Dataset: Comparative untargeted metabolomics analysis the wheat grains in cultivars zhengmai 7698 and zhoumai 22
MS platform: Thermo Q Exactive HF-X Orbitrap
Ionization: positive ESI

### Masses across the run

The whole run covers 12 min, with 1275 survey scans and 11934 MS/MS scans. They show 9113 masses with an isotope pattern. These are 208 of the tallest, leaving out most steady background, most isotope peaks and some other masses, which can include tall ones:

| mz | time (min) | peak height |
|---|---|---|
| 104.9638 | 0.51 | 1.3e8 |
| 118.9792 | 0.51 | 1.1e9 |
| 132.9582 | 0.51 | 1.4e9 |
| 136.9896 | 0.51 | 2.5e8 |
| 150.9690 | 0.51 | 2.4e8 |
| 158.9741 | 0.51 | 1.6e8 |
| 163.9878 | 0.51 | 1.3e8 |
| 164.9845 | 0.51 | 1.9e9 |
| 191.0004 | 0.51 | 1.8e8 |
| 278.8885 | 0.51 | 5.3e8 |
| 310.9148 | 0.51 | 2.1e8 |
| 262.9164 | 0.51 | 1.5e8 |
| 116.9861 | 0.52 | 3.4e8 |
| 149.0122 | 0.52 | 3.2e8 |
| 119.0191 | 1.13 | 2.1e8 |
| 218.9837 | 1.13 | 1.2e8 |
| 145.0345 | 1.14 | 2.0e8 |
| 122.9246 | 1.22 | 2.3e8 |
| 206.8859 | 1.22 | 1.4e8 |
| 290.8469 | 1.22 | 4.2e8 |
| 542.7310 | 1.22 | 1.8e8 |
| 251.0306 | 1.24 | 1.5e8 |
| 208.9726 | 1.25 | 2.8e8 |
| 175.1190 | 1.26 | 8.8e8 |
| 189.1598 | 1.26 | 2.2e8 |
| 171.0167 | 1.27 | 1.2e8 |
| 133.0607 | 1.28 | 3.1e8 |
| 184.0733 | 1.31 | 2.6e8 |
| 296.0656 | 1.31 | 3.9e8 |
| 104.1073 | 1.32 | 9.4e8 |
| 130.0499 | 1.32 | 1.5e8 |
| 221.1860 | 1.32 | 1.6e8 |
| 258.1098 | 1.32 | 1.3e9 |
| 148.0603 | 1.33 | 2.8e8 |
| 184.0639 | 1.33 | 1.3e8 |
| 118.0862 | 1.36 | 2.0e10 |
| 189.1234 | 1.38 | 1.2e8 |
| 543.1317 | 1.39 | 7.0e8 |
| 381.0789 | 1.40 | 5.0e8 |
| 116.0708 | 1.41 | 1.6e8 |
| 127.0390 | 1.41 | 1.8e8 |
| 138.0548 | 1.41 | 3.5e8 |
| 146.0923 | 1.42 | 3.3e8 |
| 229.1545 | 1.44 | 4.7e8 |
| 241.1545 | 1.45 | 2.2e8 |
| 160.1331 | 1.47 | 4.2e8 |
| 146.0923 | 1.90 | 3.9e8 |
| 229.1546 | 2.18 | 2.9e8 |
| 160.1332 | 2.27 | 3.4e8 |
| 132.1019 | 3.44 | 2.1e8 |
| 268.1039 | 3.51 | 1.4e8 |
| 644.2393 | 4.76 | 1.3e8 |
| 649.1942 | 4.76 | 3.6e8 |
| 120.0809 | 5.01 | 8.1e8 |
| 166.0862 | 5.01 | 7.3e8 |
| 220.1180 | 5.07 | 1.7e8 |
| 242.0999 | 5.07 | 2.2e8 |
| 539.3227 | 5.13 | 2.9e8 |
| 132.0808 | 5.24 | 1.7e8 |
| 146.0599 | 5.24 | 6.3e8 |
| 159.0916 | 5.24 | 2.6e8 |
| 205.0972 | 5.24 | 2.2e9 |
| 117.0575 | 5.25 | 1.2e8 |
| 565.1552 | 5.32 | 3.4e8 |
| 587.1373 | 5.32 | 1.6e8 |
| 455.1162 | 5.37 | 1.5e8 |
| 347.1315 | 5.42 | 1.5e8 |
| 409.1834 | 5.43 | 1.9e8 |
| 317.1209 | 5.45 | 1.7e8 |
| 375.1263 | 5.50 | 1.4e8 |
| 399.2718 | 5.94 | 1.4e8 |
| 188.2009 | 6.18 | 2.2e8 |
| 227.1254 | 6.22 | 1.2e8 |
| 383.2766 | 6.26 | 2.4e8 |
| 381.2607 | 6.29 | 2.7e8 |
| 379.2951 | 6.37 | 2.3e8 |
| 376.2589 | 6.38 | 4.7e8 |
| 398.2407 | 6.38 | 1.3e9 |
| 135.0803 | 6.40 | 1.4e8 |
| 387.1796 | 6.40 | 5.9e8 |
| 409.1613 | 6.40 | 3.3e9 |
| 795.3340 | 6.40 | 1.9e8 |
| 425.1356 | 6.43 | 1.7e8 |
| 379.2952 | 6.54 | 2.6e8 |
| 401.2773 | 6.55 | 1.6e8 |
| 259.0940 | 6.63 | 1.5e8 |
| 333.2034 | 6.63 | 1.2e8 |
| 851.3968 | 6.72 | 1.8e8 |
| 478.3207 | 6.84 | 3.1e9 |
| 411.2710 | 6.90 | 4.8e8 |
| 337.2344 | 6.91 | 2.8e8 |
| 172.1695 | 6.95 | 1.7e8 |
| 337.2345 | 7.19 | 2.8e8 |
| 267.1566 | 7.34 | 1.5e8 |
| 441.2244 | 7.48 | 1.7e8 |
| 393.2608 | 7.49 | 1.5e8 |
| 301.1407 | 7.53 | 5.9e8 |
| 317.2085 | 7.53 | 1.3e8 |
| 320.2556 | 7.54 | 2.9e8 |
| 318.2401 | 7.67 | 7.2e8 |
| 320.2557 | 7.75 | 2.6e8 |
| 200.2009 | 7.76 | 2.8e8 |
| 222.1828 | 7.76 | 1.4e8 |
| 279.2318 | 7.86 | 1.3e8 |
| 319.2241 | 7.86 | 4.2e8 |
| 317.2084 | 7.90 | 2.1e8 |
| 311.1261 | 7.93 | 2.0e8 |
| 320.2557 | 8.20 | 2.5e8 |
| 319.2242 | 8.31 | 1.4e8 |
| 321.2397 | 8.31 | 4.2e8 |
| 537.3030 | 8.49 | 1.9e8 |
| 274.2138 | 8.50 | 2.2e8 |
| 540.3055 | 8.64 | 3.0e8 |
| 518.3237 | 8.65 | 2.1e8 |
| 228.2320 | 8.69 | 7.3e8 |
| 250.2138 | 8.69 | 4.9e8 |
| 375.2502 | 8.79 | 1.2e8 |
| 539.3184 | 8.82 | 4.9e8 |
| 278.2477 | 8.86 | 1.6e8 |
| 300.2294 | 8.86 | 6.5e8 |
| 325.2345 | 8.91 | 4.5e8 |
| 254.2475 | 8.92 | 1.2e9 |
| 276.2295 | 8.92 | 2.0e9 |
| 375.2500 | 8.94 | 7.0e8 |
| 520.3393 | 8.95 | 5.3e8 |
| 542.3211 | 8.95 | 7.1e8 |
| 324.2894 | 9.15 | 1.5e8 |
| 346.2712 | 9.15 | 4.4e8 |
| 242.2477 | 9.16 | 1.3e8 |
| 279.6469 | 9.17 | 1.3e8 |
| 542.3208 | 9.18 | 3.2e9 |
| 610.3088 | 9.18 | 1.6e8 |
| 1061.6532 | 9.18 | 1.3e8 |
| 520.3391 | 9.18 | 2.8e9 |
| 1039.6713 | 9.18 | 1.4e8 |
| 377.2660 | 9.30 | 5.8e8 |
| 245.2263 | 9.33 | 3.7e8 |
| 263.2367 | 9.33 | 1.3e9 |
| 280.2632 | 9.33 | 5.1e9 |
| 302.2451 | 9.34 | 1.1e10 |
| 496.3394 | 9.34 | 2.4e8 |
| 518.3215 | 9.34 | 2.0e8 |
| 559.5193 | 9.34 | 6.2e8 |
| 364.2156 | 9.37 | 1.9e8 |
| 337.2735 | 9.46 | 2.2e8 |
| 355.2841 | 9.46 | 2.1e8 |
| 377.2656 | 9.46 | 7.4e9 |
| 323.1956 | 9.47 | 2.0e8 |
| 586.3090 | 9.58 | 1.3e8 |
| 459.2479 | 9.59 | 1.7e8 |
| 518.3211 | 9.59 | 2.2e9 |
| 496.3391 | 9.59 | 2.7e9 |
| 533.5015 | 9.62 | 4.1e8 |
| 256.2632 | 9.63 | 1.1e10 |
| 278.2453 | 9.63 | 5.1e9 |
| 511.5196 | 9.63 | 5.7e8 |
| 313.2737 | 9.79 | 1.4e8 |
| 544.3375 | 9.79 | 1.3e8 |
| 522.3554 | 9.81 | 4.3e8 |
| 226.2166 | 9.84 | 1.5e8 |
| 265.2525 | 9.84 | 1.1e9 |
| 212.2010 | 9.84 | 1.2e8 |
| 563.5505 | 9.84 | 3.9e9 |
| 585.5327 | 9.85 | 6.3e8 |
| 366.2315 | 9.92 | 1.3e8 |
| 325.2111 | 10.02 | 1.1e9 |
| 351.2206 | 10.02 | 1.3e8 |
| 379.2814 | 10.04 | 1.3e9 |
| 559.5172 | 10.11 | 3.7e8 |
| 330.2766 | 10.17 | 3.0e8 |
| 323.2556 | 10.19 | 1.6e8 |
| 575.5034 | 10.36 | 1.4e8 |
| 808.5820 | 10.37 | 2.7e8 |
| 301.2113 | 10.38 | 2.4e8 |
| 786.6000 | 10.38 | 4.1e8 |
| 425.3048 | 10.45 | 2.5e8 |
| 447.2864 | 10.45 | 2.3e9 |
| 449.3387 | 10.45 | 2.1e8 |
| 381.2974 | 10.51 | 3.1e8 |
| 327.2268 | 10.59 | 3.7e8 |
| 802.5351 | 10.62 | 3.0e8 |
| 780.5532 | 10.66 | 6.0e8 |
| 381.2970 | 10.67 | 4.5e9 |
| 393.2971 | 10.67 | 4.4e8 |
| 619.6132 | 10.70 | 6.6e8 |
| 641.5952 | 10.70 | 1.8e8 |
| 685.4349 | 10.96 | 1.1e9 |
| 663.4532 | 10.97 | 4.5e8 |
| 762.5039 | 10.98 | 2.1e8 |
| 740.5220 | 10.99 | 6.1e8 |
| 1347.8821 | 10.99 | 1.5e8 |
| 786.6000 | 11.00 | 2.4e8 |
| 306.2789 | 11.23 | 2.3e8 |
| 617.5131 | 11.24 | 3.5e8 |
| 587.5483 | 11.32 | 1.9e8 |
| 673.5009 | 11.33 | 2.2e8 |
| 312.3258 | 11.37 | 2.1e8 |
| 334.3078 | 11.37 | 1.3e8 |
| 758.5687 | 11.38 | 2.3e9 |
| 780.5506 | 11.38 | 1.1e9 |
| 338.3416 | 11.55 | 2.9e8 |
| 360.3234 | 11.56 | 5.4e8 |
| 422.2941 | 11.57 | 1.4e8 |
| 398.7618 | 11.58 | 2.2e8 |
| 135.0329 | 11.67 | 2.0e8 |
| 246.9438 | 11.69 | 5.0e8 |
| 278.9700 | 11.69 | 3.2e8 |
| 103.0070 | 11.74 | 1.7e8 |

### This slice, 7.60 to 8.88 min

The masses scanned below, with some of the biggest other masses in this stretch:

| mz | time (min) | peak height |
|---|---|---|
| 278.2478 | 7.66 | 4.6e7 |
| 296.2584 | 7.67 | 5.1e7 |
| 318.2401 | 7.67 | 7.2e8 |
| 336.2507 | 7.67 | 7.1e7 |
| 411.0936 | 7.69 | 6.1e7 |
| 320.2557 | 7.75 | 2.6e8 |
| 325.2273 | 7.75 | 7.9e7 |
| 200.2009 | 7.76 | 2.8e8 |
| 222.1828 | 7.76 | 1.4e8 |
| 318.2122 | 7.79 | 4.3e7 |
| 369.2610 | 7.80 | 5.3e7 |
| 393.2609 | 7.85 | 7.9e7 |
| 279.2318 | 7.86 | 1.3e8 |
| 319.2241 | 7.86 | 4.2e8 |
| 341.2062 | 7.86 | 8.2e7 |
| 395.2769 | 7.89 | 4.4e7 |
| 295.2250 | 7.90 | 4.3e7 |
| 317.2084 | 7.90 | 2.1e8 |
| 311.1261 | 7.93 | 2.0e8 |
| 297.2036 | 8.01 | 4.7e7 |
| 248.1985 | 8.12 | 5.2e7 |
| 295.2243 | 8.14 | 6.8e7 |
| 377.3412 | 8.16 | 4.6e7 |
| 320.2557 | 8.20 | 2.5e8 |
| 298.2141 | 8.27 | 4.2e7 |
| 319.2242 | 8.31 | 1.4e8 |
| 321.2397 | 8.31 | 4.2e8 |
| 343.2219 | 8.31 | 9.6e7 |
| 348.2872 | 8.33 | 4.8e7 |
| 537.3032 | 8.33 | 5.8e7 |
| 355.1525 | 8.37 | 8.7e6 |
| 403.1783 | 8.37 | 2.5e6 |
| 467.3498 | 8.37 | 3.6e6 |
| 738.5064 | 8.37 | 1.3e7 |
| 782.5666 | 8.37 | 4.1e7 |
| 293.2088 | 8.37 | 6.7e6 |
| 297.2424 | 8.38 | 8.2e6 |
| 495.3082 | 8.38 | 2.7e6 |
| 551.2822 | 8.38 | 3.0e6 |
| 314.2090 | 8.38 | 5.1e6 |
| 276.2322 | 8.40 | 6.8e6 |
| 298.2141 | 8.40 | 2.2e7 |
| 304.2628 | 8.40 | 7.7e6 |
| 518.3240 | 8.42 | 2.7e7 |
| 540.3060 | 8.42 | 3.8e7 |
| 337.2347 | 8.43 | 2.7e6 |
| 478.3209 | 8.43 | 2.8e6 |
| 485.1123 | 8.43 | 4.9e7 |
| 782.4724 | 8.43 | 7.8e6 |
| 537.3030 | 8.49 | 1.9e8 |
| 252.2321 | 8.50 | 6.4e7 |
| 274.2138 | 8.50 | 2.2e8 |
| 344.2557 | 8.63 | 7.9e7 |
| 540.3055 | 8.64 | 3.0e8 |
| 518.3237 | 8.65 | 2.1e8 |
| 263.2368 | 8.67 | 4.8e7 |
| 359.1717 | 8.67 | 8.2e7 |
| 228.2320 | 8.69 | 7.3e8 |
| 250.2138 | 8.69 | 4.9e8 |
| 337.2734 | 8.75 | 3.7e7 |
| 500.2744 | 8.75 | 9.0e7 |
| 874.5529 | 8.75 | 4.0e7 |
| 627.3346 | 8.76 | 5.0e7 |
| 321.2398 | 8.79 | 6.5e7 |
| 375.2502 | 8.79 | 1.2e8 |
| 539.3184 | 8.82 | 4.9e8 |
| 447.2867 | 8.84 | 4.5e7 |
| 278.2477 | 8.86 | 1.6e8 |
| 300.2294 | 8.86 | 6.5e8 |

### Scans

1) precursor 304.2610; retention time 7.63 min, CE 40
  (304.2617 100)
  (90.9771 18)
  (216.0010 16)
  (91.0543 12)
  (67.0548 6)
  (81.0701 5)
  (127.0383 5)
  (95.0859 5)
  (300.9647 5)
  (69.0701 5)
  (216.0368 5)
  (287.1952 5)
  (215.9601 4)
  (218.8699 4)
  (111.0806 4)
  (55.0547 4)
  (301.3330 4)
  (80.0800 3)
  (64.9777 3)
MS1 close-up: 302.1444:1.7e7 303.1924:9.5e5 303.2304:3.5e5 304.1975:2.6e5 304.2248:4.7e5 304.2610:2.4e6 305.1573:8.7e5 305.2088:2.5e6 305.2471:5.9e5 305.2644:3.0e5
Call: Ion formula C18H35NNaO+; adduct and structure open. Another ion of the same compound would help confirm this.

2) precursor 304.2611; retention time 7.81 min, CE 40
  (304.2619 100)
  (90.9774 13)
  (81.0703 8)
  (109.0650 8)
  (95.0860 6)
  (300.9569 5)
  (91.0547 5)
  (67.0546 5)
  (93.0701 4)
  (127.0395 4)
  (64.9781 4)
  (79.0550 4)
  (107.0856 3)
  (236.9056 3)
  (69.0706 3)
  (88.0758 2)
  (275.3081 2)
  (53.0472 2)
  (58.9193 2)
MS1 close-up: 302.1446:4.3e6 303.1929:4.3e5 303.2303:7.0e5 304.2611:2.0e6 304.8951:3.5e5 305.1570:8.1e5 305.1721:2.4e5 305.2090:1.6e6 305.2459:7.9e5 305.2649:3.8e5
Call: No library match. No confident formula. Low-mass fragments fit 95.0860 C7H11+, 93.0701 C7H9+, 91.0547 C7H7+, 88.0758 C4H10NO+, 81.0703 C6H9+, 79.0550 C6H7+, 69.0706 C5H9+, 67.0546 C5H7+. Commonly read as 91.0547 (benzyl or tropylium), though other structures fit.

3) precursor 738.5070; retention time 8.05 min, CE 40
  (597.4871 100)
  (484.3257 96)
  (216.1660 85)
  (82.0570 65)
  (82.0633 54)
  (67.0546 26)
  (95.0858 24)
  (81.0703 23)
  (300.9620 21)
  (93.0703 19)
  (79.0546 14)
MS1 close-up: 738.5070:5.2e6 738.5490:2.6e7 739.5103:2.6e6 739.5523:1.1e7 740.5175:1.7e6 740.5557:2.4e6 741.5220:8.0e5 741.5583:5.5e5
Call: Ion formula C41H73NO8P+; adduct and structure open. The spectrum may be mixed.

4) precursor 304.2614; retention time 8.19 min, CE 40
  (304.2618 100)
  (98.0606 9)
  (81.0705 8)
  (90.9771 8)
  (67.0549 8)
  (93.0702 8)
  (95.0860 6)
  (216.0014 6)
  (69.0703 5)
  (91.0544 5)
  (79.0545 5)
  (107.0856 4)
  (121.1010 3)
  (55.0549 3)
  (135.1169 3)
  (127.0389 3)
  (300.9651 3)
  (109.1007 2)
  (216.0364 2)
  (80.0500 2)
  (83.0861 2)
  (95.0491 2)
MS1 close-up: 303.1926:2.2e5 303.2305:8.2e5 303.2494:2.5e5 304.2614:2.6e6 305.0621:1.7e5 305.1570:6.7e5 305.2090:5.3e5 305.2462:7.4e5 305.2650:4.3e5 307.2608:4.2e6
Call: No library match. No confident formula. Low-mass fragments fit 121.1010 C9H13+, 98.0606 C5H8NO+, 95.0860 C7H11+, 95.0491 C6H7O+, 93.0702 C7H9+, 91.0544 C7H7+, 83.0861 C6H11+, 81.0705 C6H9+, 80.0500 C5H6N+, 79.0545 C6H7+, 69.0703 C5H9+, 67.0549 C5H7+, 55.0549 C4H7+. Commonly read as 91.0544 (benzyl or tropylium), though other structures fit.

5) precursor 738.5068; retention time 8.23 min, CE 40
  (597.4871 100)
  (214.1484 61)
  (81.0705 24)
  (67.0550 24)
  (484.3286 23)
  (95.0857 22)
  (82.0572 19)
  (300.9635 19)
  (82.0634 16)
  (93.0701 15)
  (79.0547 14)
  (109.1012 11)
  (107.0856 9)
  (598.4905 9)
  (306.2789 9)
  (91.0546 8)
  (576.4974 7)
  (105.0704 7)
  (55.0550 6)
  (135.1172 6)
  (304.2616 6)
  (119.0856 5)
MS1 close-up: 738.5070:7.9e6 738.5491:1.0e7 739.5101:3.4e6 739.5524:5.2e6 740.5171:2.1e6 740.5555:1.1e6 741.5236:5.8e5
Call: Ion formula C41H73NO8P+; adduct and structure open. The spectrum may be mixed.

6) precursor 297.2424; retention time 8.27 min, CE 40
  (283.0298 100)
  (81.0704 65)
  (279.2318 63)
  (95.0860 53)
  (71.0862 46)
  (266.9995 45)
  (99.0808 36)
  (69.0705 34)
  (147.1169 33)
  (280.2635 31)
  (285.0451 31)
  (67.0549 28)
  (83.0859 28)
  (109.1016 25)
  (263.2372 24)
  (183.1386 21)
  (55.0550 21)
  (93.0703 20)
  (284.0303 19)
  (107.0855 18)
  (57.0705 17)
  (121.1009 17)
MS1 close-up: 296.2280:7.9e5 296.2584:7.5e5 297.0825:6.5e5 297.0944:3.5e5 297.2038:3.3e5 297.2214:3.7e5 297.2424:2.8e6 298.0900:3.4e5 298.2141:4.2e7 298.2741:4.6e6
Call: Ion formula C18H33O3+; adduct and structure open.
Annotated peaks:
- 55.0550: C4H7+
- 57.0705: C4H9+
- 67.0549: C5H7+
- 69.0705: C5H9+
- 71.0862: C5H11+
- 81.0704: C6H9+
- 83.0859: C6H11+
- 93.0703: C7H9+
- 95.0860: C7H11+
- 99.0808: C6H11O+
- 107.0855: C8H11+
- 109.1016: C8H13+
- 121.1009: C9H13+
- 147.1169: C11H15+
- 183.1386: C11H19O2+
- 279.2318: C18H31O2+ (H2O lost)

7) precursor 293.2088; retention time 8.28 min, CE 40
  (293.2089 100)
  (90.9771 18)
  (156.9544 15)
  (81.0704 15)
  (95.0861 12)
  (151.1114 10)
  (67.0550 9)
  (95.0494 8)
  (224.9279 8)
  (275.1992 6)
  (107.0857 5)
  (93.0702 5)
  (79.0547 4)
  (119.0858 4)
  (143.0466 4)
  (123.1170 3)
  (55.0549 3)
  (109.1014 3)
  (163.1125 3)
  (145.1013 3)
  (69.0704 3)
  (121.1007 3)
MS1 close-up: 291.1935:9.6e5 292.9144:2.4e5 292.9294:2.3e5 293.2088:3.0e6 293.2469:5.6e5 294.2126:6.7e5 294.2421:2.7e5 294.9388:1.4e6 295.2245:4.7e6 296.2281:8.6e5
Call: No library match. No confident formula. Precursor loses H2O to 275.1992. Low-mass fragments fit 123.1170 C9H15+, 109.1014 C8H13+, 95.0861 C7H11+, 93.0702 C7H9+, 81.0704 C6H9+, 79.0547 C6H7+, 69.0704 C5H9+, 67.0550 C5H7+, 55.0549 C4H7+.

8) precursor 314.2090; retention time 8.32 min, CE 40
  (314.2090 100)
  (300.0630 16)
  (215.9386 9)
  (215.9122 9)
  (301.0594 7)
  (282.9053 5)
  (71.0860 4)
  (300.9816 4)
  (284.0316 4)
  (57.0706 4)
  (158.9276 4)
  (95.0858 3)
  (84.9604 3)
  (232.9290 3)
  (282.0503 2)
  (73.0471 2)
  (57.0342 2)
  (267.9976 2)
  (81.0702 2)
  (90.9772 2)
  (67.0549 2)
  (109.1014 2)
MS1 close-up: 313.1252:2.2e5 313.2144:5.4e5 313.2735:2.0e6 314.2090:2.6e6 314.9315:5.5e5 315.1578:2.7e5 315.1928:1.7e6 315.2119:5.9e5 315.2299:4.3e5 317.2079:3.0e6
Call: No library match. No confident formula. Low-mass fragments fit 109.1014 C8H13+, 95.0858 C7H11+, 81.0702 C6H9+, 71.0860 C5H11+, 67.0549 C5H7+, 57.0706 C4H9+, 57.0342 C3H5O+.

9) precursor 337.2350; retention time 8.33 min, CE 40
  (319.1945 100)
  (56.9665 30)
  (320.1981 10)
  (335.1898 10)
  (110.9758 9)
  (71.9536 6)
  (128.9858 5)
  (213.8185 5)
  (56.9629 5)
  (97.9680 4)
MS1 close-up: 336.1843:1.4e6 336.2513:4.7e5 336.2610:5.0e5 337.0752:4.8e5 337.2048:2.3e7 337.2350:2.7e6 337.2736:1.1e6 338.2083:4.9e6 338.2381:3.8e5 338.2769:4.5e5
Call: Ion formula probably C18H34NaO4+. The call may need more than this one scan. The spectrum may be mixed.

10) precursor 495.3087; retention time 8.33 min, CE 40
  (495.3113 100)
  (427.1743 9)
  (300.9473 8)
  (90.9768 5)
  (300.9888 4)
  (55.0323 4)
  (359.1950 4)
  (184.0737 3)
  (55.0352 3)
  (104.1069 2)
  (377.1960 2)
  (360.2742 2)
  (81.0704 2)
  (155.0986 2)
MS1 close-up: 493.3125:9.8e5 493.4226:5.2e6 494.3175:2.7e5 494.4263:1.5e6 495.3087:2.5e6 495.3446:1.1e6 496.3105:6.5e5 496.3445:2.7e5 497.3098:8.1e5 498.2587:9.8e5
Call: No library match. No confident formula. Low-mass fragments fit 104.1069 C5H14NO+, 81.0704 C6H9+. Commonly read as 104.1069 (choline), though other structures fit.

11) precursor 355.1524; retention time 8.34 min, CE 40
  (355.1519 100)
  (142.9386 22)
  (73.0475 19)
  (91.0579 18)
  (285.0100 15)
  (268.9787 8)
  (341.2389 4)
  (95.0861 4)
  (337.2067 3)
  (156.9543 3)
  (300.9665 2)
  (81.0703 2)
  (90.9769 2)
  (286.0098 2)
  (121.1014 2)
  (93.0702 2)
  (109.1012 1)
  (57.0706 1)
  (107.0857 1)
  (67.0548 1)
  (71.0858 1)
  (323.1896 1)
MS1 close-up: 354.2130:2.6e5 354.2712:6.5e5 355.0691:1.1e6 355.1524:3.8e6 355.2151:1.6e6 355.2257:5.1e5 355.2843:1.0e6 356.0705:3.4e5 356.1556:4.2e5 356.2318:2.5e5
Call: Reads as siloxane background ion. The spectrum may be mixed.

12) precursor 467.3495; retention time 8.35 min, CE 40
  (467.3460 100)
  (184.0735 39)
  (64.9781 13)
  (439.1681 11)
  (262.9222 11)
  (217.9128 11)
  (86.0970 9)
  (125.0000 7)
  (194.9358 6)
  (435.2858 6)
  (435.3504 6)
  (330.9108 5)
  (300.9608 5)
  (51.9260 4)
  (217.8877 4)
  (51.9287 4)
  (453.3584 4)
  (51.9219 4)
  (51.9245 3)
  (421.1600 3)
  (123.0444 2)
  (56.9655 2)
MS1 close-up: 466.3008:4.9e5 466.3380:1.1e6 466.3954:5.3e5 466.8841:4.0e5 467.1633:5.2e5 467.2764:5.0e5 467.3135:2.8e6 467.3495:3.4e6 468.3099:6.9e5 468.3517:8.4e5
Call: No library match. No confident formula. Low-mass fragments fit 123.0444 C7H7O2+, 86.0970 C5H12N+. The spectrum may be mixed.

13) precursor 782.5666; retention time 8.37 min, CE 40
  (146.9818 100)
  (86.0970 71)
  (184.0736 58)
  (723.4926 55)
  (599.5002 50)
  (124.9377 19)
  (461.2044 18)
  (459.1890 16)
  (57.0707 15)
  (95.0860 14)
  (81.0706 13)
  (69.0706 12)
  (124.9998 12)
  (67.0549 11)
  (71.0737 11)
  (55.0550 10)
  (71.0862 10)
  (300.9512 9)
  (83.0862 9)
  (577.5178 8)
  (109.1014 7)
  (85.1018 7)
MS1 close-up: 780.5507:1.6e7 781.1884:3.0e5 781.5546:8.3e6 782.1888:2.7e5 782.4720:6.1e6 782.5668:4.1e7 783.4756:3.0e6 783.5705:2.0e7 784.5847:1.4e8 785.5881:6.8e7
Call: Ion formula probably C42H82NNaO8P+. Class: Glycerophospholipids.
Annotated peaks:
- 55.0550: C4H7+
- 57.0707: C4H9+
- 67.0549: C5H7+
- 69.0706: C5H9+
- 71.0862: C5H11+
- 81.0706: C6H9+
- 83.0862: C6H11+
- 85.1018: C6H13+
- 86.0970: C5H12N+
- 95.0860: C7H11+
- 109.1014: C8H13+
- 146.9818: C2H5NaO4P+
- 577.5178: C35H70NaO4+
- 599.5002: C37H68NaO4+

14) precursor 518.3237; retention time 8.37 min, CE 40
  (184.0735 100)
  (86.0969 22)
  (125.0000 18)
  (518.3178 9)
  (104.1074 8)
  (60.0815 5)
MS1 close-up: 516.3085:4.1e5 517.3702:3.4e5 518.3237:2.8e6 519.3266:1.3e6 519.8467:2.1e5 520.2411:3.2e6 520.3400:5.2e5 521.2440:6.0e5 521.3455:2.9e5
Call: C26H49NO7P+; most likely C26H48NO7P as [M+H]+. No structure assigned. Class: Glycerophospholipids.
Annotated peaks:
- 60.0815: C3H10N+
- 86.0969: C5H12N+
- 104.1074: C5H14NO+
- 125.0000: C2H6O4P+
- 184.0735: C5H15NO4P+

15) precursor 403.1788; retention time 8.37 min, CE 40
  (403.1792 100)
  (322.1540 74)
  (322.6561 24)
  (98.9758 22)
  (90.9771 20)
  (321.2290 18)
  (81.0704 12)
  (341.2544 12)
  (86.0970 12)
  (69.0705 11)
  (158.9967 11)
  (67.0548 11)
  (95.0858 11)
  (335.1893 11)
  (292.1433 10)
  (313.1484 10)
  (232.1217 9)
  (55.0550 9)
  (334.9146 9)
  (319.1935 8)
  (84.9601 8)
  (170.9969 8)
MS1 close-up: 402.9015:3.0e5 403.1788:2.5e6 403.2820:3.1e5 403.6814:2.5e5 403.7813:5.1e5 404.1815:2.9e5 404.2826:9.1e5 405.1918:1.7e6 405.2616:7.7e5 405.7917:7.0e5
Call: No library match. No confident formula. Low-mass fragments fit 95.0858 C7H11+, 86.0970 C5H12N+, 81.0704 C6H9+, 69.0705 C5H9+, 67.0548 C5H7+, 55.0550 C4H7+. Commonly read as 86.0970 (leucine or isoleucine immonium), though other structures fit.

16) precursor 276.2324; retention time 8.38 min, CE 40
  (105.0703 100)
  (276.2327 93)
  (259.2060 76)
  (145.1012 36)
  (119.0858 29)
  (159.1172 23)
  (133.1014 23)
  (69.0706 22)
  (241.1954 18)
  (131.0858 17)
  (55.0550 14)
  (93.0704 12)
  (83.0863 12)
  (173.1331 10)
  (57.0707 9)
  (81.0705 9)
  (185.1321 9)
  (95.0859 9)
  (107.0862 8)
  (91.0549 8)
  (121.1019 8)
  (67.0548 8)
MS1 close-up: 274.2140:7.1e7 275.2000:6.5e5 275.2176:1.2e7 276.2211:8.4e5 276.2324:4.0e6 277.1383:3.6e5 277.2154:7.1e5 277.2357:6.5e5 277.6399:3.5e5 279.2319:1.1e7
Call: Ion formula probably C18H30NO+.
Annotated peaks:
- 55.0550: C4H7+
- 57.0707: C4H9+
- 67.0548: C5H7+
- 69.0706: C5H9+
- 81.0705: C6H9+
- 83.0863: C6H11+
- 91.0549: C7H7+
- 93.0704: C7H9+
- 95.0859: C7H11+
- 105.0703: C8H9+
- 107.0862: C8H11+
- 119.0858: C9H11+
- 121.1019: C9H13+
- 131.0858: C10H11+
- 133.1014: C10H13+
- 145.1012: C11H13+
- 159.1172: C12H15+
- 173.1331: C13H17+
- 241.1954: C18H25+ (H2O + NH3 lost)
- 259.2060: C18H27O+ (NH3 lost)
- 276.2327: precursor

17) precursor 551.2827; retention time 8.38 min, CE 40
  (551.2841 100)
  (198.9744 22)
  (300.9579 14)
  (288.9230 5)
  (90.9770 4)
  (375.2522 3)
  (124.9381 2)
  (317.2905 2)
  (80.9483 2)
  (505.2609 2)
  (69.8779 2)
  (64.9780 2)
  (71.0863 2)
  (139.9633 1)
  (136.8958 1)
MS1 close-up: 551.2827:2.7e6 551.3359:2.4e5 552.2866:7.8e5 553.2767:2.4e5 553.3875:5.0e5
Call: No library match. No confident formula. Precursor loses C6H8O6 to 375.2522. Low-mass fragments fit 71.0863 C5H11+.

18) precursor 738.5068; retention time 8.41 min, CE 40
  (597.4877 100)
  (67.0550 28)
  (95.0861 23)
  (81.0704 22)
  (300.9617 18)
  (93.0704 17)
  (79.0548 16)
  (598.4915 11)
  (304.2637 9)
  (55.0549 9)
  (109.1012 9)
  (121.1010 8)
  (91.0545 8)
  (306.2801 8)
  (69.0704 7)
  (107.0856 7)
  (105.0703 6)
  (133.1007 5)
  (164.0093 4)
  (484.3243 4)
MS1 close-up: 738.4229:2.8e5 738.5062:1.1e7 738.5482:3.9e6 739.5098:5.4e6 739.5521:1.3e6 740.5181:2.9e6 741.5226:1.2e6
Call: Fragments are those of a phosphatidylethanolamine. Mass fits PE 36:5, C41H72NO8P, as [M+H]+.
Annotated peaks:
- 55.0549: C4H7+
- 67.0550: C5H7+
- 69.0704: C5H9+
- 79.0548: C6H7+
- 81.0704: C6H9+
- 91.0545: C7H7+
- 93.0704: C7H9+
- 95.0861: C7H11+
- 105.0703: C8H9+
- 107.0856: C8H11+
- 109.1012: C8H13+
- 121.1010: C9H13+
- 133.1007: C10H13+
- 304.2637: C20H34NO+
- 306.2801: C20H36NO+

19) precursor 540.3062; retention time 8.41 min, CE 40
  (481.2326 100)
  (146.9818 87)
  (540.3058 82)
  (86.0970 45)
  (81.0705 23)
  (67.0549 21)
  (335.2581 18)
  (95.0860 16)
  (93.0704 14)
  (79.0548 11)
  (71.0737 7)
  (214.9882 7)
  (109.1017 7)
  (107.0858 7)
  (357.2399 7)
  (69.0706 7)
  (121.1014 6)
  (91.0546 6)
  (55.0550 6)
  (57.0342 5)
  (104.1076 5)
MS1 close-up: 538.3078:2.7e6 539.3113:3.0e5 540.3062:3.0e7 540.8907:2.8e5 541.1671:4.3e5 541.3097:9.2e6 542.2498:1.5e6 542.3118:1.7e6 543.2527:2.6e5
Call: Elutes with scan 14, and the two masses fit one molecule, C26H48NO7P, as [M+H]+ there and [M+Na]+ here. Tentatively the lipid LPC 18:3 (C26H48NO7P, [M+Na]+).
Annotated peaks:
- 55.0550: C4H7+
- 57.0342: C3H5O+
- 67.0549: C5H7+
- 69.0706: C5H9+
- 79.0548: C6H7+
- 81.0705: C6H9+
- 86.0970: C5H12N+
- 91.0546: C7H7+
- 93.0704: C7H9+
- 95.0860: C7H11+
- 104.1076: C5H14NO+
- 107.0858: C8H11+
- 109.1017: C8H13+
- 121.1014: C9H13+
- 146.9818: C2H5NaO4P+
- 335.2581: C21H35O3+
- 481.2326: C23H39NaO7P+ (C3H9N lost)
- 540.3058: precursor

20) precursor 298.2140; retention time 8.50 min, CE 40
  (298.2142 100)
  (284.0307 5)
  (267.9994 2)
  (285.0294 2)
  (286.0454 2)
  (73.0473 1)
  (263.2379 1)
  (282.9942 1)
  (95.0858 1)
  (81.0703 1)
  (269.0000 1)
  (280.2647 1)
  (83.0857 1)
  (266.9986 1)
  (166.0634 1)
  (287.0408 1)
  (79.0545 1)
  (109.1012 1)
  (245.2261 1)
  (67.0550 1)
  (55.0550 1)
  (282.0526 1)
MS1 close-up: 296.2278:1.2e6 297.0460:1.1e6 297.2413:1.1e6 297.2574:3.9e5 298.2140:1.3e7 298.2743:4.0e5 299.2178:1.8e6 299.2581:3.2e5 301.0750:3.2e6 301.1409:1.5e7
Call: Ion formula probably C18H29NNaO+. Another ion of the same compound would help confirm this.

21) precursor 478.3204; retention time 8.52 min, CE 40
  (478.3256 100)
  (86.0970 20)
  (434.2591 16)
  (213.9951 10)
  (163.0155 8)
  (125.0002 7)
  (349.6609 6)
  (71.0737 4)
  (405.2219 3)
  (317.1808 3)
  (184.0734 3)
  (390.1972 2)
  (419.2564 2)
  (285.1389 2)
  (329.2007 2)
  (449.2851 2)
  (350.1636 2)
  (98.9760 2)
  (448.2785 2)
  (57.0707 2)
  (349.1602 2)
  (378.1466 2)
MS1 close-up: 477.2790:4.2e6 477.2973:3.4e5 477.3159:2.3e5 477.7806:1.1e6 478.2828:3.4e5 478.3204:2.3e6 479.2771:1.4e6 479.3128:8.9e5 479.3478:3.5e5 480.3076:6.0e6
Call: [M+H]+ of C33H39N3; best candidate, uncertain: CCN=C1C=CC(=C(c2ccc(N(CC)CC)cc2)c2ccc(N(CC)CC)cc2)c2ccccc21.

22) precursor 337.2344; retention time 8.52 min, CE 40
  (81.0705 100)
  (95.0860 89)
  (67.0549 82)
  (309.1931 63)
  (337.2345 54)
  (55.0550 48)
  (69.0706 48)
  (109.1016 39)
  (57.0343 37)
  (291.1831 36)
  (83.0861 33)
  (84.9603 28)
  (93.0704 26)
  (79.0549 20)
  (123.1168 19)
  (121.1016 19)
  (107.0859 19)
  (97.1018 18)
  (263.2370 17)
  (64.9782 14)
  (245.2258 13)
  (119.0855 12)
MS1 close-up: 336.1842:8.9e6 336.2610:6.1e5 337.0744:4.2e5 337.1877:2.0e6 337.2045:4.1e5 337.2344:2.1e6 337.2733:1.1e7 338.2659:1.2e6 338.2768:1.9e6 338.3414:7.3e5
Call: Ion formula probably C18H34NaO4+. The spectrum may be mixed.
Annotated peaks:
- 55.0550: C4H7+
- 57.0343: C3H5O+
- 67.0549: C5H7+
- 69.0706: C5H9+
- 79.0549: C6H7+
- 81.0705: C6H9+
- 83.0861: C6H11+
- 93.0704: C7H9+
- 95.0860: C7H11+
- 97.1018: C7H13+
- 107.0859: C8H11+
- 109.1016: C8H13+
- 119.0855: C9H11+
- 121.1016: C9H13+
- 123.1168: C9H15+
- 263.2370: C18H31O+
- 337.2345: precursor

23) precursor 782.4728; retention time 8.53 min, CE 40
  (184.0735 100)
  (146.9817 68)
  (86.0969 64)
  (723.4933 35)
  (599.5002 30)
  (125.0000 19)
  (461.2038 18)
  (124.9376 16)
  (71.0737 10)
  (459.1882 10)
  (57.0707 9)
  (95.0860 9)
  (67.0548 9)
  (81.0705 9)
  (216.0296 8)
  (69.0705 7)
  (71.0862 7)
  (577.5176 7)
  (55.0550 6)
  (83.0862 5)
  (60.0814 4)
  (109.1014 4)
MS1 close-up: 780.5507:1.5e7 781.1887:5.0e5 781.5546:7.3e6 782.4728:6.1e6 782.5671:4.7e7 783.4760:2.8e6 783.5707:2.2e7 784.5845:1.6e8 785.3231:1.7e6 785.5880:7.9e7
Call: Elutes with scan 18, and the two masses fit one molecule, C41H72NO8P, as [M+H]+ there and [M+2Na-H]+ here. Going by this scan only: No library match. No confident formula. Low-mass fragments fit 95.0860 C7H11+, 86.0969 C5H12N+, 81.0705 C6H9+, 71.0862 C5H11+, 69.0705 C5H9+, 67.0548 C5H7+, 57.0707 C4H9+, 55.0550 C4H7+. The spectrum may be mixed.

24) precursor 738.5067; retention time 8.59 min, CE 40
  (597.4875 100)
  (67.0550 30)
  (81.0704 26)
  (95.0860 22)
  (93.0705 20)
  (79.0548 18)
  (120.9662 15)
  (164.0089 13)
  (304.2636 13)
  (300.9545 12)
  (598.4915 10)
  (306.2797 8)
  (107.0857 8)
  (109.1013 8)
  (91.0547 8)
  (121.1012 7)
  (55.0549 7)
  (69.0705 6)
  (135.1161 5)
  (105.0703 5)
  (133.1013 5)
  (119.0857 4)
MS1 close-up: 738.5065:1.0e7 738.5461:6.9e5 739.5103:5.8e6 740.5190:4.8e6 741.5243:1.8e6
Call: [M+H]+ of PE 36:5, C41H72NO8P (rule-based lipid annotation).
Annotated peaks:
- 55.0549: C4H7+
- 67.0550: C5H7+
- 69.0705: C5H9+
- 79.0548: C6H7+
- 81.0704: C6H9+
- 91.0547: C7H7+
- 93.0705: C7H9+
- 95.0860: C7H11+
- 105.0703: C8H9+
- 107.0857: C8H11+
- 109.1013: C8H13+
- 119.0857: C9H11+
- 121.1012: C9H13+
- 133.1013: C10H13+
- 304.2636: C20H34NO+
- 306.2797: C20H36NO+

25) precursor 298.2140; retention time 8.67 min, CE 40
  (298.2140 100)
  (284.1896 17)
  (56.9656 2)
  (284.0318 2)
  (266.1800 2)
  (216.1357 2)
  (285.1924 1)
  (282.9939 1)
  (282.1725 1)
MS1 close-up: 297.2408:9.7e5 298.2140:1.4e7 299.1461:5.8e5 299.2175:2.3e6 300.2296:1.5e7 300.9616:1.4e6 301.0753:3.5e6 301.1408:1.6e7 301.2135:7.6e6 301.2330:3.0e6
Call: Ion formula C18H29NNaO+; adduct and structure open. Another ion of the same compound would help confirm this.

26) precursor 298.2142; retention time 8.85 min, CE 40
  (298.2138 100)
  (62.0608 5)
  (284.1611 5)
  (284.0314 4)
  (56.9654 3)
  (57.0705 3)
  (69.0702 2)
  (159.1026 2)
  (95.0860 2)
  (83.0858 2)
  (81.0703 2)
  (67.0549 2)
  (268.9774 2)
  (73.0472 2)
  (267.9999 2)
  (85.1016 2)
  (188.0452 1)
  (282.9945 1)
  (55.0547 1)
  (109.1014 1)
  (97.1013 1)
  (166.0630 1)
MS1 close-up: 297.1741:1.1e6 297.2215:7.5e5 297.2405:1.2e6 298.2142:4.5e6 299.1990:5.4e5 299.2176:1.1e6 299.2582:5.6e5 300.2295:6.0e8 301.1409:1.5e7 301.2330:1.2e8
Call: Ion formula probably C18H29NNaO+. Another ion of the same compound would help confirm this.
Annotated peaks:
- 55.0547: C4H7+
- 57.0705: C4H9+
- 62.0608: C2H8NO+
- 67.0549: C5H7+
- 69.0702: C5H9+
- 81.0703: C6H9+
- 83.0858: C6H11+
- 85.1016: C6H13+
- 95.0860: C7H11+
- 97.1013: C7H13+
- 109.1014: C8H13+
- 298.2138: precursor

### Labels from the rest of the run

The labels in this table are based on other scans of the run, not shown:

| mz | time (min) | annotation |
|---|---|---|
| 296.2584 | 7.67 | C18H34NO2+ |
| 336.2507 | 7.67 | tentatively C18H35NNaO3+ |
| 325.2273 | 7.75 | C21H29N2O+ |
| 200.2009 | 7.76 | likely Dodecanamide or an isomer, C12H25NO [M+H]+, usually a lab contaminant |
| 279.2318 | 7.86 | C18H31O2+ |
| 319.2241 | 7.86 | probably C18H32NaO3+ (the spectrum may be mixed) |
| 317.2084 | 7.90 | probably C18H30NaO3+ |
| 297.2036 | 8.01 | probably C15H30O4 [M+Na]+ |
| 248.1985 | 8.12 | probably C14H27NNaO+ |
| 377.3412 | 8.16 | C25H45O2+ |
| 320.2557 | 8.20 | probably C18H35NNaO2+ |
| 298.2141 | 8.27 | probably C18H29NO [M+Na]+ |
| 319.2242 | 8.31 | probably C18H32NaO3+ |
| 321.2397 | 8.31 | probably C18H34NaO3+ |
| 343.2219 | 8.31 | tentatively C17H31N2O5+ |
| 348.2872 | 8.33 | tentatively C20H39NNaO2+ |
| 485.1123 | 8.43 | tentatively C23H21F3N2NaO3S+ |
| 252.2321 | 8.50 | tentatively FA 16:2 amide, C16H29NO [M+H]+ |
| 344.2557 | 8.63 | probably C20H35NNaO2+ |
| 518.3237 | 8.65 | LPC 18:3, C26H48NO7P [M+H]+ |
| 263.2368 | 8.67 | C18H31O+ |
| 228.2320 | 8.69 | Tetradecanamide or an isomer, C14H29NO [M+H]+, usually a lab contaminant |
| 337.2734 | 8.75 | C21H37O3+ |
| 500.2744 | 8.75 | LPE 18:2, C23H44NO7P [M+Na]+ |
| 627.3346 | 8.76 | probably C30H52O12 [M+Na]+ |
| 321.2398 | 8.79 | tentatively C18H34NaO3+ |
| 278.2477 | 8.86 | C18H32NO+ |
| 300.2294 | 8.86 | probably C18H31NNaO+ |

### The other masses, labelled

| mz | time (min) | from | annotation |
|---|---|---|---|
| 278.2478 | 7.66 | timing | probably [M+H-H2O]+ of the molecule that gives 296.2584 (C18H33NO2) |
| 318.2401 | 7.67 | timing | probably [M+Na]+ of the molecule that gives 296.2584 (C18H33NO2) |
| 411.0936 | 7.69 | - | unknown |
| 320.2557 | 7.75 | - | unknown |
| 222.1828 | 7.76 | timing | probably [M+Na]+ of the molecule that gives 200.2009 (likely Dodecanamide or an isomer), usually a lab contaminant |
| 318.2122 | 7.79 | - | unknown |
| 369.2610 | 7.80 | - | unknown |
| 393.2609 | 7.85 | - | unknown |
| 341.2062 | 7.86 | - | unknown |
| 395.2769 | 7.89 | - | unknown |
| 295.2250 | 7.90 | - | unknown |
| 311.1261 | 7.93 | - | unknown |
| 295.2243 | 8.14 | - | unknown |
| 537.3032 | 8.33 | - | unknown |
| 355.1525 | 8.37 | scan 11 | probably a siloxane background ion |
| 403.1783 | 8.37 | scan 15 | unknown |
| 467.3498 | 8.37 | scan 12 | unknown |
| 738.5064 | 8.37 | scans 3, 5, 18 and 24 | PE 36:5, C41H72NO8P [M+H]+ |
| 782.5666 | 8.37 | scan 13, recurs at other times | tentatively C42H82NNaO8P+ (perhaps background, or a peak's tail) |
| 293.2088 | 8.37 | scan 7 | unknown |
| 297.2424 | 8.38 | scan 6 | C18H33O3+ |
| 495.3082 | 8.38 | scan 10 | unknown |
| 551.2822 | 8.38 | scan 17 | unknown |
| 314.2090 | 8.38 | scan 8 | unknown |
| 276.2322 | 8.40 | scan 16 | tentatively C18H30NO+ |
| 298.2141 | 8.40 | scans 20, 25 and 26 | tentatively C18H29NNaO+ |
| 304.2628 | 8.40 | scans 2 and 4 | unknown |
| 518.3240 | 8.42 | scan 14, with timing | probably [M+H]+ of the molecule that gives 540.3060 (tentatively LPC 18:3) |
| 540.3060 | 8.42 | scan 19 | tentatively LPC 18:3, C26H48NO7P [M+Na]+ |
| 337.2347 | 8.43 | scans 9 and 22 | tentatively C18H34NaO4+ (the spectrum may be mixed) |
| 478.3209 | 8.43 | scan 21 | tentatively CCN=C1C=CC(=C(c2ccc(N(CC)CC)cc2)c2ccc(N(CC)CC)cc2)c2ccccc21, C33H39N3 [M+H]+, usually a lab contaminant |
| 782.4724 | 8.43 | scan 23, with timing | probably [M+2Na-H]+ of the molecule that gives 738.5064 (PE 36:5) |
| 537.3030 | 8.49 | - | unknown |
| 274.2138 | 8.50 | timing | probably [M+Na]+ of the molecule that gives 252.2321 (tentatively FA 16:2 amide) |
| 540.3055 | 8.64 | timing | probably [M+Na]+ of the molecule that gives 518.3237 (LPC 18:3) |
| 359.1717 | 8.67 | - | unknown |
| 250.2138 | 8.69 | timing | probably [M+Na]+ of the molecule that gives 228.2320 (Tetradecanamide or an isomer), usually a lab contaminant |
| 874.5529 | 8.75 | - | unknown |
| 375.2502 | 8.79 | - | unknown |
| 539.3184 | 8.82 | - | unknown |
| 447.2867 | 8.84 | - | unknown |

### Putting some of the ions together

- At 7.67 min, 3 masses probably come from one molecule, C18H33NO2: 296.2584 [M+H]+, 318.2401 [M+Na]+ and 278.2478 [M+H-H2O]+.
- At 7.76 min, 2 masses probably come from one molecule, likely Dodecanamide or an isomer (C12H25NO), usually a lab contaminant: 200.2009 [M+H]+ and 222.1828 [M+Na]+.
- At 8.37 min, 2 masses probably come from one molecule, PE 36:5 (C41H72NO8P): 738.5064 [M+H]+ and 782.4724 [M+2Na-H]+.
- At 8.42 min, 2 masses probably come from one molecule, tentatively LPC 18:3 (C26H48NO7P): 540.3060 [M+Na]+ and 518.3240 [M+H]+.
- At 8.50 min, 2 masses probably come from one molecule, tentatively FA 16:2 amide (C16H29NO): 252.2321 [M+H]+ and 274.2138 [M+Na]+.
- At 8.65 min, 2 masses probably come from one molecule, LPC 18:3 (C26H48NO7P): 518.3237 [M+H]+ and 540.3055 [M+Na]+.
- At 8.69 min, 2 masses probably come from one molecule, Tetradecanamide or an isomer (C14H29NO), usually a lab contaminant: 228.2320 [M+H]+ and 250.2138 [M+Na]+.